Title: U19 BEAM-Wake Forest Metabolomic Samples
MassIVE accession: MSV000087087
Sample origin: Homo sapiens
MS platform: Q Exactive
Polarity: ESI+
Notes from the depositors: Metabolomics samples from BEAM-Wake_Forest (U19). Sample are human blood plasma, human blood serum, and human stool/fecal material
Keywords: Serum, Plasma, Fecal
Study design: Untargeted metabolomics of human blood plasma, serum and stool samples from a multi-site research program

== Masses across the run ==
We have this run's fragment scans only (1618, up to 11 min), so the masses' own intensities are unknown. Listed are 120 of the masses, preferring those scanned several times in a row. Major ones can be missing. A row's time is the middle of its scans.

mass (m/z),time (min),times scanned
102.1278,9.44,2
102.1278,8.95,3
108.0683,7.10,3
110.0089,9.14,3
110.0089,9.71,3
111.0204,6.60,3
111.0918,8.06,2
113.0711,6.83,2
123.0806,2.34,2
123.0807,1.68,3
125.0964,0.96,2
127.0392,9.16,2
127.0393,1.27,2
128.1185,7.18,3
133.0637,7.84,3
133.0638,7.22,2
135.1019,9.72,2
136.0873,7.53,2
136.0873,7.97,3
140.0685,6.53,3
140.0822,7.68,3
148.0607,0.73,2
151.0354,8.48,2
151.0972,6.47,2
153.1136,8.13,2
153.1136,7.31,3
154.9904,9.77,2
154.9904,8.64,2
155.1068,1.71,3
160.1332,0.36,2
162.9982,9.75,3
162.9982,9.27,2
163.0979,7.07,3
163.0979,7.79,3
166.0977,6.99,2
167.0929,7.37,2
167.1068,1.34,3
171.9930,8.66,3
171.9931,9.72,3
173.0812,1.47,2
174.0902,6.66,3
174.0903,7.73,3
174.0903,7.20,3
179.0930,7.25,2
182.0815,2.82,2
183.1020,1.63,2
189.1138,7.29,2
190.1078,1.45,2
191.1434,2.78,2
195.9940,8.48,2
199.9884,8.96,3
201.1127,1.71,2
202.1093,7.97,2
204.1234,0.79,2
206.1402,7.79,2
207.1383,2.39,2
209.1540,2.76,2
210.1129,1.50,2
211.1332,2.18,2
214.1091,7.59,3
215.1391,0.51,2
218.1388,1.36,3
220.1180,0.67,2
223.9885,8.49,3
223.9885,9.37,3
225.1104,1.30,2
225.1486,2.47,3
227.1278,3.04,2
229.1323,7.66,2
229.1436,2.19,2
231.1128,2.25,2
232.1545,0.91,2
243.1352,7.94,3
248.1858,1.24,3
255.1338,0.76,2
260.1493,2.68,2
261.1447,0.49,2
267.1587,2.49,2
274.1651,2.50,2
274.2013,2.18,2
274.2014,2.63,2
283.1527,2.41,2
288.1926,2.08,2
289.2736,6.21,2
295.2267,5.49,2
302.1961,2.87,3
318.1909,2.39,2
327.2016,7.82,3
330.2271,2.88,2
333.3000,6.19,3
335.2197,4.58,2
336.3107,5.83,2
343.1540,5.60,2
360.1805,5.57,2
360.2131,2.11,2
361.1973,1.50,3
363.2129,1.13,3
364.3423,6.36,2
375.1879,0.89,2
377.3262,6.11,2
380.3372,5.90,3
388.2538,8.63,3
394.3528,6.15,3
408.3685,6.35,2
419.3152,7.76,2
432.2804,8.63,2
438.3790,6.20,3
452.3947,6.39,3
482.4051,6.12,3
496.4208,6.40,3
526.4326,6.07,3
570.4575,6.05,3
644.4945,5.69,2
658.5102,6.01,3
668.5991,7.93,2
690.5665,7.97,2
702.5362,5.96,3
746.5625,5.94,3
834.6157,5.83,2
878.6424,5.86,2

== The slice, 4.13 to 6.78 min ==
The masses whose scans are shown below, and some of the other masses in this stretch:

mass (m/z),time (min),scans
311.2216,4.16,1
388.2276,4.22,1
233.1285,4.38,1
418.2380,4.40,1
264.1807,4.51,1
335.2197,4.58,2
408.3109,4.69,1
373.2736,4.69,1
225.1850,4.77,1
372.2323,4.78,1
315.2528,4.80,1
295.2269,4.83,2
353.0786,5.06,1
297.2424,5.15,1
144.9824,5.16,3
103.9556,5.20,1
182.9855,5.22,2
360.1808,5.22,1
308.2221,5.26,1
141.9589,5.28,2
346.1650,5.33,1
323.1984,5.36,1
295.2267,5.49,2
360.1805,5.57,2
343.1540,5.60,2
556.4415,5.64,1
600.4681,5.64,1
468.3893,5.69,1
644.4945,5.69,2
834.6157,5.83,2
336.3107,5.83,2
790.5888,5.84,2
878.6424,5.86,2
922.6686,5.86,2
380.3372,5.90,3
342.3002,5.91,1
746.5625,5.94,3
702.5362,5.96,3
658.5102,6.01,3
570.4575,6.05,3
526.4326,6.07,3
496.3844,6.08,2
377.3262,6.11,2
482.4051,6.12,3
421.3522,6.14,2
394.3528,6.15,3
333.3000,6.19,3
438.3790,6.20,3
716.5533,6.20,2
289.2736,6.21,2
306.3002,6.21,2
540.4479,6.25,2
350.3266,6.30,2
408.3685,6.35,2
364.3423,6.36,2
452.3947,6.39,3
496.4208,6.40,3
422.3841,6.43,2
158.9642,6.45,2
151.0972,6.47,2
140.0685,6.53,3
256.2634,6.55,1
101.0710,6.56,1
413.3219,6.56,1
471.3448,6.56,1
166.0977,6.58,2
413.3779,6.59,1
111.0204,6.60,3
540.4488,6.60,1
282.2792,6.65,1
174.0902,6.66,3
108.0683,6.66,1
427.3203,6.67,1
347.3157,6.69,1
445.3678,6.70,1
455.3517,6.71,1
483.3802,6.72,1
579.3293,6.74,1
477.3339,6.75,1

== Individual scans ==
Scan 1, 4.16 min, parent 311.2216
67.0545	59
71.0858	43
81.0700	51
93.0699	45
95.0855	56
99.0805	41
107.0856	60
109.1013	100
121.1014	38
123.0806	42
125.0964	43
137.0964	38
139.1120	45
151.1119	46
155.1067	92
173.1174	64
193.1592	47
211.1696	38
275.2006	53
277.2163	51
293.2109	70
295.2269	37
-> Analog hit: FA 18:2;O | [M+H-H2O]+ | delta +31.9898 | +O2. Ion formula C18H31O4+. The scaffold is a hypothesis.
Peak formulas, by exact mass:
- 293.2109 C18H29O3+ (H2O lost)
- 275.2006 C18H27O2+ (2 H2O lost)
- 155.1067 C9H15O2+
- 139.1120 C9H15O+
- 121.1014 C9H13+
- 109.1013 C8H13+
- 107.0856 C8H11+
- 99.0805 C6H11O+
- 95.0855 C7H11+
- 93.0699 C7H9+
- 81.0700 C6H9+
- 71.0858 C5H11+
- 67.0545 C5H7+

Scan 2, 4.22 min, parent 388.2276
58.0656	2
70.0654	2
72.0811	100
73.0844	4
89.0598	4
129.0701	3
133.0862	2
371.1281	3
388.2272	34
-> 4-Hydroxytamoxifen, C26H29NO2, [M+H]+, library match (level 2). SMILES c1cc(C(=C(CC)c2ccccc2)c2ccc(O)cc2)ccc1OCCN(C)C Could also be Droloxifene (CCC(=C(c1ccc(OCCN(C)C)cc1)c1cccc(O)c1)c1ccccc1). Belongs to Stilbenes.
Peak formulas, by exact mass:
- 388.2272 C26H30NO2+ precursor
- 129.0701 C10H9+
- 72.0811 C4H10N+
- 70.0654 C4H8N+
- 58.0656 C3H8N+

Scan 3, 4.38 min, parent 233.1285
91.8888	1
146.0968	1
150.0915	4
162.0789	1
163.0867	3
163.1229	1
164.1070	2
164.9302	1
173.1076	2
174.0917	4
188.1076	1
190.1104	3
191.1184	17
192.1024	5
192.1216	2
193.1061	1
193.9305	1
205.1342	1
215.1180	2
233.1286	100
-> Ion C13H17N2O2+, likely [M+H]+ of C13H16N2O2; structure open.
Peak formulas, by exact mass:
- 233.1286 C13H17N2O2+ precursor
- 215.1180 C13H15N2O+ (H2O lost)
- 205.1342 C12H17N2O+ (CO lost)
- 192.1024 C11H14NO2+ (C2H3N lost)
- 191.1184 C11H15N2O+ (C2H2O lost)
- 190.1104 C11H14N2O+•
- 188.1076 C12H14NO+ (CH3NO lost)
- 174.0917 C11H12NO+ (C2H5NO lost)
- 173.1076 C11H13N2+ (C2H4O2 lost)
- 164.1070 C10H14NO+ (C3H3NO lost)
- 163.1229 C10H15N2+ (C3H2O2 lost)
- 163.0867 C9H11N2O+ (C4H6O lost)
- 150.0915 C9H12NO+ (C4H5NO lost)
- 146.0968 C10H12N+ (C3H5NO2 lost)

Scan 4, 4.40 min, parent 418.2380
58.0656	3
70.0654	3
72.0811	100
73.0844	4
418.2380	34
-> Ion C27H32NO3+, likely [M+H]+ of C27H31NO3; structure open. Likely class: Stilbenes.
Chance of each structure for C27H31NO3 [M+H]+:
- CCC(=C(c1ccc(OCCN(C)C)cc1)c1ccc(O)c(OC)c1)c1ccccc1 7%
- CN(C)CCOc1ccc(C(=C(CCCO)c2ccccc2)c2ccc(O)cc2)cc1 5%
- not listed 88%
Peak formulas, by exact mass:
- 418.2380 C27H32NO3+ precursor
- 72.0811 C4H10N+

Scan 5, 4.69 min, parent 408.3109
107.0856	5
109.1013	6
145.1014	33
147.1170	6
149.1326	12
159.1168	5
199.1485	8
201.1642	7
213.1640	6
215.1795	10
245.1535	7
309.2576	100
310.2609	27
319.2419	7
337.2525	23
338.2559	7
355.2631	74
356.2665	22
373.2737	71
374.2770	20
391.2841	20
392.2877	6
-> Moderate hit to 12-Ketolithocholic acid, CC(CCC(=O)O)C1CCC2C3CCC4CC(O)CCC4(C)C3CC(=O)C12C; C24H38O4 as [M+NH4]+. The formula is firmer than the structure. Compound class: Lipids and lipid-like molecules > Steroids and steroid derivatives.
Peak formulas, by exact mass:
- 391.2841 C24H39O4+ (NH3 lost)
- 373.2737 C24H37O3+ (H2O + NH3 lost)
- 355.2631 C24H35O2+ (2 H2O + NH3 lost)
- 337.2525 C24H33O+
- 309.2576 C23H33+
- 215.1795 C16H23+
- 213.1640 C16H21+
- 201.1642 C15H21+
- 199.1485 C15H19+
- 159.1168 C12H15+
- 149.1326 C11H17+
- 147.1170 C11H15+
- 145.1014 C11H13+
- 109.1013 C8H13+
- 107.0856 C8H11+

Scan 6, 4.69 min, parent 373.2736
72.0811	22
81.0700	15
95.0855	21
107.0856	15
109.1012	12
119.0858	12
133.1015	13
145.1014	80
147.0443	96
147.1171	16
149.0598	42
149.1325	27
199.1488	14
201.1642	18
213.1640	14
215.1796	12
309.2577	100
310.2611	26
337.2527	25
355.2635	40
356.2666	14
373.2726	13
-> Elutes with scan 5, and the two masses fit one molecule, C24H38O4, as [M+NH4]+ there and [M+H-H2O]+ here. So this ion is probably C24H37O3+.
Peak formulas, by exact mass:
- 373.2726 C24H37O3+ precursor
- 355.2635 C24H35O2+ (H2O lost)
- 337.2527 C24H33O+ (2 H2O lost)
- 309.2577 C23H33+ (CH2O2 + H2O lost)
- 215.1796 C16H23+
- 213.1640 C16H21+
- 201.1642 C15H21+
- 199.1488 C15H19+
- 149.1325 C11H17+
- 149.0598 C9H9O2+
- 147.1171 C11H15+
- 147.0443 C9H7O2+
- 145.1014 C11H13+
- 133.1015 C10H13+
- 119.0858 C9H11+
- 109.1012 C8H13+
- 107.0856 C8H11+
- 95.0855 C7H11+
- 81.0700 C6H9+

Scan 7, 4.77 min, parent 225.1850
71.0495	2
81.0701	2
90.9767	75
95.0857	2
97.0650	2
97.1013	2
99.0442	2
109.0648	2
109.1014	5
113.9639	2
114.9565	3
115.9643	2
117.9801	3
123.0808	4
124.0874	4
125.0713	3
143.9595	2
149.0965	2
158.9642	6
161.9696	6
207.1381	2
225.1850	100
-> Composition C14H25O2+; not identified further. Another ion of the same compound would help confirm this.

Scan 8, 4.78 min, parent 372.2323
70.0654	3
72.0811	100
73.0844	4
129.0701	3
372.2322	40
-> [M+H]+ of tamoxifen (C26H29NO); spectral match. CCC(=C(c1ccccc1)c1ccc(OCCN(C)C)cc1)c1ccccc1. Belongs to Phenylpropanoids and polyketides / Stilbenes.
Peak formulas, by exact mass:
- 372.2322 C26H30NO+ precursor
- 129.0701 C10H9+
- 72.0811 C4H10N+ (*CCN(C)C)
- 70.0654 C4H8N+

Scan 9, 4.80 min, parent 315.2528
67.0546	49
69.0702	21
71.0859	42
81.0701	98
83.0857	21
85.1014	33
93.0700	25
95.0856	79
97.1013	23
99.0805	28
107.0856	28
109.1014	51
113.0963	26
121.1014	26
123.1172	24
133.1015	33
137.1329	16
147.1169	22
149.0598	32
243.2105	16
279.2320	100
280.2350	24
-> Ion C18H35O4+, likely [M+H]+ of C18H34O4; structure open.
Chance of each structure for C18H34O4 [M+H]+:
- 18-hydroxy-(9,10)-epoxy-octadecanoate, O=C(O)CCCCCCCC1OC1CCCCCCCCO 10%
- not listed 90%
Peak formulas, by exact mass:
- 279.2320 C18H31O2+ (2 H2O lost)
- 243.2105 C18H27+
- 147.1169 C11H15+
- 137.1329 C10H17+
- 133.1015 C10H13+
- 123.1172 C9H15+
- 121.1014 C9H13+
- 113.0963 C7H13O+
- 109.1014 C8H13+
- 107.0856 C8H11+
- 99.0805 C6H11O+
- 97.1013 C7H13+
- 95.0856 C7H11+
- 93.0700 C7H9+
- 85.1014 C6H13+
- 83.0857 C6H11+
- 81.0701 C6H9+
- 71.0859 C5H11+
- 69.0702 C5H9+
- 67.0546 C5H7+

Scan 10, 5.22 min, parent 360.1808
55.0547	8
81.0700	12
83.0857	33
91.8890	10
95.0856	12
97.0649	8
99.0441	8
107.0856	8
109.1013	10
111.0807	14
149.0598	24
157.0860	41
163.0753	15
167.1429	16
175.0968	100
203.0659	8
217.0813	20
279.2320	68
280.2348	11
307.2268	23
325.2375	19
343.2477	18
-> Composition C20H26NO5+; not identified further. A better scan would help confirm this.
Peak formulas, by exact mass:
- 175.0968 C8H15O4+
- 167.1429 C11H19O+
- 163.0753 C10H11O2+
- 157.0860 C8H13O3+
- 149.0598 C9H9O2+
- 111.0807 C7H11O+
- 109.1013 C8H13+
- 107.0856 C8H11+
- 99.0441 C5H7O2+
- 97.0649 C6H9O+
- 95.0856 C7H11+
- 83.0857 C6H11+
- 81.0700 C6H9+
- 55.0547 C4H7+

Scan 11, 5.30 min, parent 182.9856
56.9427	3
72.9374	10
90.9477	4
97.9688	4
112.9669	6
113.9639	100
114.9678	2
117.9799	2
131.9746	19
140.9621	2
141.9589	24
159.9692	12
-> Likely inorganic or metal-containing ion.

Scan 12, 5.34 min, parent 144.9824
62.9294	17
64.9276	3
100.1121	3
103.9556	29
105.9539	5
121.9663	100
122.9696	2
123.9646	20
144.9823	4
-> Likely inorganic or metal-containing ion.

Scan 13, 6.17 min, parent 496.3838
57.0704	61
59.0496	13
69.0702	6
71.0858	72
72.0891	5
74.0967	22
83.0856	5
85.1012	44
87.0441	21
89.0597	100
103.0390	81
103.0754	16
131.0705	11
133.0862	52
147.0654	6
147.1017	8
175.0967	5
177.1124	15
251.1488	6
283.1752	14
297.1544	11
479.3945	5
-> Composition C25H54NO8+; not identified further. Likely class: Carboxylic acids and derivatives.
Peak formulas, by exact mass:
- 297.1544 C12H25O8+
- 283.1752 C12H27O7+
- 251.1488 C11H23O6+
- 177.1124 C8H17O4+
- 175.0967 C8H15O4+
- 147.1017 C7H15O3+
- 147.0654 C6H11O4+
- 133.0862 C6H13O3+
- 131.0705 C6H11O3+
- 103.0754 C5H11O2+
- 103.0390 C4H7O3+
- 89.0597 C4H9O2+
- 87.0441 C4H7O2+
- 85.1012 C6H13+
- 83.0856 C6H11+
- 71.0858 C5H11+
- 69.0702 C5H9+
- 59.0496 C3H7O+
- 57.0704 C4H9+

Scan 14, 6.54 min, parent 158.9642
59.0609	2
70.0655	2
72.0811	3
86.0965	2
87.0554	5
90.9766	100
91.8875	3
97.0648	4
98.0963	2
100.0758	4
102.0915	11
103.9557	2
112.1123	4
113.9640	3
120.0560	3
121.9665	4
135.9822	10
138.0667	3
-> Likely salt cluster ion. A better scan would help confirm this.

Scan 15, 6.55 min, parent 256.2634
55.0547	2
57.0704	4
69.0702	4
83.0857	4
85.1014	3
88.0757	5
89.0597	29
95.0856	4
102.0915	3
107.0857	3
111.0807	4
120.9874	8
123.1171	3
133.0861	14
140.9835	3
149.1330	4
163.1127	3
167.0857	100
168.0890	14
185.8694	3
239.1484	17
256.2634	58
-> Composition C16H34NO+; not identified further. A better scan would help confirm this. Much of the strong signal is not assigned to this ion.

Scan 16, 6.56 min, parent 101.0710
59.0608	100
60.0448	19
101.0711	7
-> Ion C4H9N2O+, likely [M+H]+ of C4H8N2O; structure open.
Chance of each structure for C4H8N2O [M+H]+:
- N-(1-aminoethenyl)acetamide, C=C(N)NC(C)=O 19%
- N-(methyliminomethyl)acetamide, CN=CNC(C)=O 7%
- not listed 74%
Peak formulas, by exact mass:
- 101.0711 C4H9N2O+ precursor
- 60.0448 C2H6NO+ (C2H3N lost)
- 59.0608 C2H7N2+ (C2H2O lost)

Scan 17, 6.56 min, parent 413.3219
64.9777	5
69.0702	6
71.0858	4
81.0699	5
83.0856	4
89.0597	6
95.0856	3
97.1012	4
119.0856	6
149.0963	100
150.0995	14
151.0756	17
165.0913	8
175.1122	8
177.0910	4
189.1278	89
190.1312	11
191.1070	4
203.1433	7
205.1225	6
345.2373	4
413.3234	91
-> Small ions: 165.0913 C10H13O2+, 151.0756 C9H11O2+, 149.0963 C10H13O+, 119.0856 C9H11+, 89.0597 C4H9O2+, 69.0702 C5H9+. No confident formula. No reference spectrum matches.

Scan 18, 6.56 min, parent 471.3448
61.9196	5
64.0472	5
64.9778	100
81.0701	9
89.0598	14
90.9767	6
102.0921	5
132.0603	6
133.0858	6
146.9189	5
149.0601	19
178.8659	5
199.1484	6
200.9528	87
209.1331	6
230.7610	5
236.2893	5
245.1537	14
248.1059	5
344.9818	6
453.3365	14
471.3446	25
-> Small ions: 133.0858 C6H13O3+, 89.0598 C4H9O2+, 81.0701 C6H9+. No confident formula. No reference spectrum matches.

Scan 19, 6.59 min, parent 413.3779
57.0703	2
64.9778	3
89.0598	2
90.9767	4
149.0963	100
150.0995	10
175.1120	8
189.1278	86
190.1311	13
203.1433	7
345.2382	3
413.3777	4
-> [M+H-H2O]+ of C29H50O2; a weak lead is alpha-Tocopherol, Cc1c(C)c2c(c(C)c1O)CCC(C)(CCCC(C)CCCC(C)CCCC(C)C)O2 or something close to it. Likely class: Prenol lipids.
Peak formulas, by exact mass:
- 413.3777 C29H49O+ precursor
- 203.1433 C14H19O+
- 189.1278 C13H17O+
- 175.1120 C12H15O+
- 149.0963 C10H13O+

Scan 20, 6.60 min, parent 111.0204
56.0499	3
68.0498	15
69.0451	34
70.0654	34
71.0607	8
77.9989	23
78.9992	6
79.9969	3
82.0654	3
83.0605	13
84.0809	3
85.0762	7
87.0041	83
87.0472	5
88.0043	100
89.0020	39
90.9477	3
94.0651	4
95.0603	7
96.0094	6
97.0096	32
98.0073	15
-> No confident formula. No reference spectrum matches.

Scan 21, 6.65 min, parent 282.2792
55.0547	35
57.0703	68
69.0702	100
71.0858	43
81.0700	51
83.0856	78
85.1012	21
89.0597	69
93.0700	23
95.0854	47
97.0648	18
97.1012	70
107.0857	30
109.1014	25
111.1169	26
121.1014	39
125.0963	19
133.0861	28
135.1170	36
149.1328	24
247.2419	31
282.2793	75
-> Composition C18H36NO+; not identified further. Likely class: Fatty Acyls.
Peak formulas, by exact mass:
- 282.2793 C18H36NO+ precursor
- 247.2419 C18H31+ (H2O + NH3 lost)
- 149.1328 C11H17+
- 135.1170 C10H15+
- 125.0963 C8H13O+
- 121.1014 C9H13+
- 111.1169 C8H15+
- 109.1014 C8H13+
- 107.0857 C8H11+
- 97.1012 C7H13+
- 97.0648 C6H9O+
- 95.0854 C7H11+
- 93.0700 C7H9+
- 85.1012 C6H13+
- 83.0856 C6H11+
- 81.0700 C6H9+
- 71.0858 C5H11+
- 69.0702 C5H9+
- 57.0703 C4H9+
- 55.0547 C4H7+

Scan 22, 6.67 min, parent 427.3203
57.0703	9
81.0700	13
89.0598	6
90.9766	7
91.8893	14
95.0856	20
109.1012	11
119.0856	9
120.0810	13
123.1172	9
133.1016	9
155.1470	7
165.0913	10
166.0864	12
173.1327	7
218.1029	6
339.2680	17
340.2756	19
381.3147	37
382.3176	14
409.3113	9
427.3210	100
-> Formula only (level 4): ion C28H43O3+; adduct uncertain.
Peak formulas, by exact mass:
- 427.3210 C28H43O3+ precursor
- 409.3113 C28H41O2+ (H2O lost)
- 381.3147 C27H41O+ (CH2O2 lost)
- 340.2756 C24H36O+•
- 339.2680 C24H35O+ (C4H8O2 lost)
- 173.1327 C13H17+
- 165.0913 C10H13O2+
- 133.1016 C10H13+
- 123.1172 C9H15+
- 119.0856 C9H11+
- 109.1012 C8H13+
- 95.0856 C7H11+
- 81.0700 C6H9+
- 57.0703 C4H9+

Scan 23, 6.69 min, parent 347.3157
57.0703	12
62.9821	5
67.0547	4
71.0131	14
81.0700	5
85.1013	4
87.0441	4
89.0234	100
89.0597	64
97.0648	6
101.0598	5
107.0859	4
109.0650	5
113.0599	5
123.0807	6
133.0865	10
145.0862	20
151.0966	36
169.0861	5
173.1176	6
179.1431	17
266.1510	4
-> Ion formula probably C20H43O4+.
Chance of each structure for C20H42O4 [M+H]+:
- 2-[2-(2-tetradecoxyethoxy)ethoxy]ethanol, CCCCCCCCCCCCCCOCCOCCOCCO 39%
- not listed 61%
Peak formulas, by exact mass:
- 179.1431 C12H19O+
- 173.1176 C9H17O3+
- 151.0966 C6H15O4+
- 145.0862 C7H13O3+
- 123.0807 C8H11O+
- 113.0599 C6H9O2+
- 109.0650 C7H9O+
- 107.0859 C8H11+
- 101.0598 C5H9O2+
- 97.0648 C6H9O+
- 89.0234 C3H5O3+
- 87.0441 C4H7O2+
- 81.0700 C6H9+
- 71.0131 C3H3O2+
- 67.0547 C5H7+
- 57.0703 C4H9+

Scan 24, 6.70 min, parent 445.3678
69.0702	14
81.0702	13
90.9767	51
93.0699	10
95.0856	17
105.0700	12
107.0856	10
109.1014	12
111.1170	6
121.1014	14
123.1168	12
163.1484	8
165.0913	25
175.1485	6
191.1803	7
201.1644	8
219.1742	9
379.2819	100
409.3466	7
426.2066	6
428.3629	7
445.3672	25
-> Ion formula probably C29H49O3+. A better scan would help confirm this.

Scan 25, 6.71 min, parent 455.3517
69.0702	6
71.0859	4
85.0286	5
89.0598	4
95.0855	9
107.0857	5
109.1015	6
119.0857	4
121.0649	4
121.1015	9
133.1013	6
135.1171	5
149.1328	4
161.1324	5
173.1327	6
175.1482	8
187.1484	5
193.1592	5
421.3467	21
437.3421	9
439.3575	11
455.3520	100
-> Composition C30H47O3+; not identified further. Likely class: Prenol lipids.
Peak formulas, by exact mass:
- 455.3520 C30H47O3+ precursor
- 437.3421 C30H45O2+ (H2O lost)
- 193.1592 C13H21O+
- 187.1484 C14H19+
- 175.1482 C13H19+
- 173.1327 C13H17+
- 161.1324 C12H17+
- 149.1328 C11H17+
- 135.1171 C10H15+
- 133.1013 C10H13+
- 121.1015 C9H13+
- 121.0649 C8H9O+
- 119.0857 C9H11+
- 109.1015 C8H13+
- 107.0857 C8H11+
- 95.0855 C7H11+
- 85.0286 C4H5O2+
- 71.0859 C5H11+
- 69.0702 C5H9+

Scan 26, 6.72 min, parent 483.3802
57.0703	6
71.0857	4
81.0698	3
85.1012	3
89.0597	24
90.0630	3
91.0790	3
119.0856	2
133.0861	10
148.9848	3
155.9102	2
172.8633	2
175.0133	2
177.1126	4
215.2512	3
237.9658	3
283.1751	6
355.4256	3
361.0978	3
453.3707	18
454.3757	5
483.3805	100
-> Ion formula probably C30H52NaO3+. A better scan would help confirm this.
Peak formulas, by exact mass:
- 483.3805 C30H52NaO3+ precursor
- 453.3707 C29H50NaO2+ (CH2O lost)
- 119.0856 C9H11+
- 85.1012 C6H13+
- 81.0698 C6H9+
- 71.0857 C5H11+
- 57.0703 C4H9+

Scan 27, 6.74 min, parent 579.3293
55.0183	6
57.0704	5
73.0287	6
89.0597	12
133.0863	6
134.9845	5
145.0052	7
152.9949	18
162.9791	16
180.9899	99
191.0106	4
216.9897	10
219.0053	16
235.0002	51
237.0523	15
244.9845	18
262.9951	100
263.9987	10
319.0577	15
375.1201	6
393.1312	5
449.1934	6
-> Ion C28H52O10P+, likely [M+H]+ of C28H51O10P; structure open.
Chance of each structure for C28H51O10P [M+H]+:
- CCCCOC(=O)CC(C(=O)OCCCC)P(=O)(OCCCC)C(CC(=O)OCCCC)C(=O)OCCCC (in silico) 18%
- not listed 82%
Peak formulas, by exact mass:
- 449.1934 C20H34O9P+
- 393.1312 C16H26O9P+
- 262.9951 C8H8O8P+
- 244.9845 C8H6O7P+
- 237.0523 C8H14O6P+
- 235.0002 C7H8O7P+
- 219.0053 C7H8O6P+
- 216.9897 C7H6O6P+
- 191.0106 C6H8O5P+
- 180.9899 C4H6O6P+
- 162.9791 C4H4O5P+
- 152.9949 C3H6O5P+
- 145.0052 C5H6O3P+
- 134.9845 C3H4O4P+
- 133.0863 C6H13O3+
- 89.0597 C4H9O2+
- 73.0287 C3H5O2+
- 57.0704 C4H9+
- 55.0183 C3H3O+

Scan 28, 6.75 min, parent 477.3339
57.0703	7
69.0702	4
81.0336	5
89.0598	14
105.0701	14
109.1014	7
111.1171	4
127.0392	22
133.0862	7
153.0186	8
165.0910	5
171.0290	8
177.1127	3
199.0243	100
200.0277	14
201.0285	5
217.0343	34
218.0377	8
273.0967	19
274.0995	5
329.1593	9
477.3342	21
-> Composition C30H46NaO3+; not identified further. Another ion of the same compound would help confirm this. Much of the strong signal is not assigned to this ion.

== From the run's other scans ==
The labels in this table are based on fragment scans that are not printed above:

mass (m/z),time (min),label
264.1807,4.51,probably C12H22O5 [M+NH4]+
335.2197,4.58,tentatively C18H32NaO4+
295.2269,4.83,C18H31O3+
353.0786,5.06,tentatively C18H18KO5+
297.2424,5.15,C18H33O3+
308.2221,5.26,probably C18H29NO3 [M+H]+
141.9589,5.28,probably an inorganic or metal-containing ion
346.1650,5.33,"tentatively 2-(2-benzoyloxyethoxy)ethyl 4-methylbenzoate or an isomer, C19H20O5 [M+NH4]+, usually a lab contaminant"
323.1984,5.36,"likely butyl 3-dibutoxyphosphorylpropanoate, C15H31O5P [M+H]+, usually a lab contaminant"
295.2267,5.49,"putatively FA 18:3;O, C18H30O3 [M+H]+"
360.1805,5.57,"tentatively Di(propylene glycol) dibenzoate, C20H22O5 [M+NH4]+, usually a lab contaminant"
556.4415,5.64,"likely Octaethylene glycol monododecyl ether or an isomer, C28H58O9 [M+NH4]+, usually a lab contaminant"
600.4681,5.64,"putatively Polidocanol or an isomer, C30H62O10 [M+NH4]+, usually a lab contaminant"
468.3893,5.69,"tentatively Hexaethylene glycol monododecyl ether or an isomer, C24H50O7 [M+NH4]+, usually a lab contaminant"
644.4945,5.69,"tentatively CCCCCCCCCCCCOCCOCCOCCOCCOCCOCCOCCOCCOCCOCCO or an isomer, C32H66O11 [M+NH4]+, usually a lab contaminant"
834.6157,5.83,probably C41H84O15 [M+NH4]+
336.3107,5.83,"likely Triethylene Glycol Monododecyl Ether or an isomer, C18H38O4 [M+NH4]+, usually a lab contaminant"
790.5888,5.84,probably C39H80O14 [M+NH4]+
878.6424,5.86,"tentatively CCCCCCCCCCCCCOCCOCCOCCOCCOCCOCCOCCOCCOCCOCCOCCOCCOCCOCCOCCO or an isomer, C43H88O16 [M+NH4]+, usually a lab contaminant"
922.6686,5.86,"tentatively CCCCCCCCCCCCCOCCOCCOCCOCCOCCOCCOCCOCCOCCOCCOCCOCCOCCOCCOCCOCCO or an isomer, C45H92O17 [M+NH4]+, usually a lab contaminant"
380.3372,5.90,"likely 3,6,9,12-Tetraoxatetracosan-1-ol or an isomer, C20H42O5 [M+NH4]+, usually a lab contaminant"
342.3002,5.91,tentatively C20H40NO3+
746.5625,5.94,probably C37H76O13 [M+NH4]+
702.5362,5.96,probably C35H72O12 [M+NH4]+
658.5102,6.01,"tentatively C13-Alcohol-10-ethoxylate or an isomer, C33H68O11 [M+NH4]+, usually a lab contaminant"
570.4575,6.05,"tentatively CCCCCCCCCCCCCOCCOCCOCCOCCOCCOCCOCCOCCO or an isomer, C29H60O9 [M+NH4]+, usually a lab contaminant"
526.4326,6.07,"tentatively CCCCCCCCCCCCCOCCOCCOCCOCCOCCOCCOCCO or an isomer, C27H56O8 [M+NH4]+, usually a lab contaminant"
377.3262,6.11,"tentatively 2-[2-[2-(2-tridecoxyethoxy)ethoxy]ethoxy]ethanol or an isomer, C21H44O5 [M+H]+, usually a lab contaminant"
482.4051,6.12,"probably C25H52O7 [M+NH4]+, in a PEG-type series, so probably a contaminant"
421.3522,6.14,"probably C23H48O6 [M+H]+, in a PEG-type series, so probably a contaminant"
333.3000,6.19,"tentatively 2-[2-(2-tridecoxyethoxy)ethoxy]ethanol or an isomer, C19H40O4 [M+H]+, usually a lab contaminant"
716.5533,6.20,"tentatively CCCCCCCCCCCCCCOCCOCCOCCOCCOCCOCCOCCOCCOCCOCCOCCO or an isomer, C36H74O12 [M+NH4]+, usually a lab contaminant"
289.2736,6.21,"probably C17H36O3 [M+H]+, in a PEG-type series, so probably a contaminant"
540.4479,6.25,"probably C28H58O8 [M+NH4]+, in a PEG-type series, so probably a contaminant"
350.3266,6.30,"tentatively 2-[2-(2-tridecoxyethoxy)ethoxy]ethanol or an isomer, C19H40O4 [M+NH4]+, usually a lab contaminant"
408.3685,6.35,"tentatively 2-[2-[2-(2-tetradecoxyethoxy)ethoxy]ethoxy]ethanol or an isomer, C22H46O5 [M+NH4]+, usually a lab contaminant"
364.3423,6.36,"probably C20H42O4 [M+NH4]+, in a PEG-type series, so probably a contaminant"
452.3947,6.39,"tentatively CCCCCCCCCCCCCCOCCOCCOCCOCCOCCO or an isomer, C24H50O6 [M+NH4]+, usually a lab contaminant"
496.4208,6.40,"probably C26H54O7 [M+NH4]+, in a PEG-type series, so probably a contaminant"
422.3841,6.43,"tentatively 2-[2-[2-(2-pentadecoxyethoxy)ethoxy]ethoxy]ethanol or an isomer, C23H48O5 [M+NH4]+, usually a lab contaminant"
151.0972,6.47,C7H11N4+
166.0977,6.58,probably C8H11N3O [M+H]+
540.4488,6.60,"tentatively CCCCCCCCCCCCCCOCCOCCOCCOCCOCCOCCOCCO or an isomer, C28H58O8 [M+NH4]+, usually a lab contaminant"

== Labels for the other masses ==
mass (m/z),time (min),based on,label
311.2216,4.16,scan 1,C18H31O4+
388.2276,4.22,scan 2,"putatively 4-Hydroxytamoxifen or an isomer, C26H29NO2 [M+H]+"
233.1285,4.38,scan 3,probably C13H16N2O2 [M+H]+
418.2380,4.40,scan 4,probably C27H31NO3 [M+H]+
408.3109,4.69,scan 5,"tentatively 12-Ketolithocholic acid or an isomer, C24H38O4 [M+NH4]+"
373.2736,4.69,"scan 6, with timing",probably [M+H-H2O]+ of the molecule that gives 408.3109 (tentatively 12-Ketolithocholic acid or an isomer)
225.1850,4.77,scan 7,probably C14H25O2+
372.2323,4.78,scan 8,"putatively tamoxifen, C26H29NO [M+H]+"
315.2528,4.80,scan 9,probably C18H34O4 [M+H]+
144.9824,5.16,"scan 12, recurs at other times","probably an inorganic or metal-containing ion (perhaps background, or a peak's tail)"
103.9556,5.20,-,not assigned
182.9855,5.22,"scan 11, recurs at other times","probably an inorganic or metal-containing ion (perhaps background, or a peak's tail)"
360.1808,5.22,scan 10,probably C20H26NO5+
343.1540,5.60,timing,"probably [M+H]+ of the molecule that gives 360.1805 (tentatively Di(propylene glycol) dibenzoate), usually a lab contaminant"
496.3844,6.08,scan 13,C25H54NO8+
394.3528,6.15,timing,"probably [M+NH4]+ of the molecule that gives 377.3262 (C21H44O5), usually a lab contaminant"
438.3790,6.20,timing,"probably [M+NH4]+ of the molecule that gives 421.3522 (C23H48O6), in a PEG-type series, so probably a contaminant"
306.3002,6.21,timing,"probably [M+NH4]+ of the molecule that gives 289.2736 (C17H36O3), in a PEG-type series, so probably a contaminant"
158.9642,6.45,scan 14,probably a salt cluster ion
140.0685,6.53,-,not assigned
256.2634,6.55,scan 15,probably C16H34NO+ (the spectrum may be mixed)
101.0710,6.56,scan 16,probably C4H8N2O [M+H]+
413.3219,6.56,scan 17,not assigned
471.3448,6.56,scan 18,not assigned
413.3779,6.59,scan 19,"tentatively alpha-Tocopherol or an isomer, C29H50O2 [M+H-H2O]+"
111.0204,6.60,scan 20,not assigned
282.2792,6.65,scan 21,C18H36NO+
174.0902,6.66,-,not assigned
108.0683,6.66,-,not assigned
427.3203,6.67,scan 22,C28H43O3+
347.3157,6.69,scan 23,tentatively C20H43O4+
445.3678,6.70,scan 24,tentatively C29H49O3+
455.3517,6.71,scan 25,C30H47O3+
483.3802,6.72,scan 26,tentatively C30H52NaO3+
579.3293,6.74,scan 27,probably C28H51O10P [M+H]+
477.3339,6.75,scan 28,probably C30H46NaO3+ (the spectrum may be mixed)

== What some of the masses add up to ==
- At 4.69 min, 2 masses probably come from one molecule, tentatively 12-Ketolithocholic acid or an isomer (C24H38O4): 408.3109 [M+NH4]+ and 373.2736 [M+H-H2O]+.
- At 5.57 min, 2 masses probably come from one molecule, tentatively Di(propylene glycol) dibenzoate (C20H22O5), usually a lab contaminant: 360.1805 [M+NH4]+ and 343.1540 [M+H]+.
- At 6.11 min, 2 masses probably come from one molecule, tentatively 2-[2-[2-(2-tridecoxyethoxy)ethoxy]ethoxy]ethanol or an isomer (C21H44O5), usually a lab contaminant: 377.3262 [M+H]+ and 394.3528 [M+NH4]+.
- At 6.14 min, 2 masses probably come from one molecule, C23H48O6, in a PEG-type series, so probably a contaminant: 421.3522 [M+H]+ and 438.3790 [M+NH4]+.
- At 6.21 min, 2 masses probably come from one molecule, C17H36O3, in a PEG-type series, so probably a contaminant: 289.2736 [M+H]+ and 306.3002 [M+NH4]+.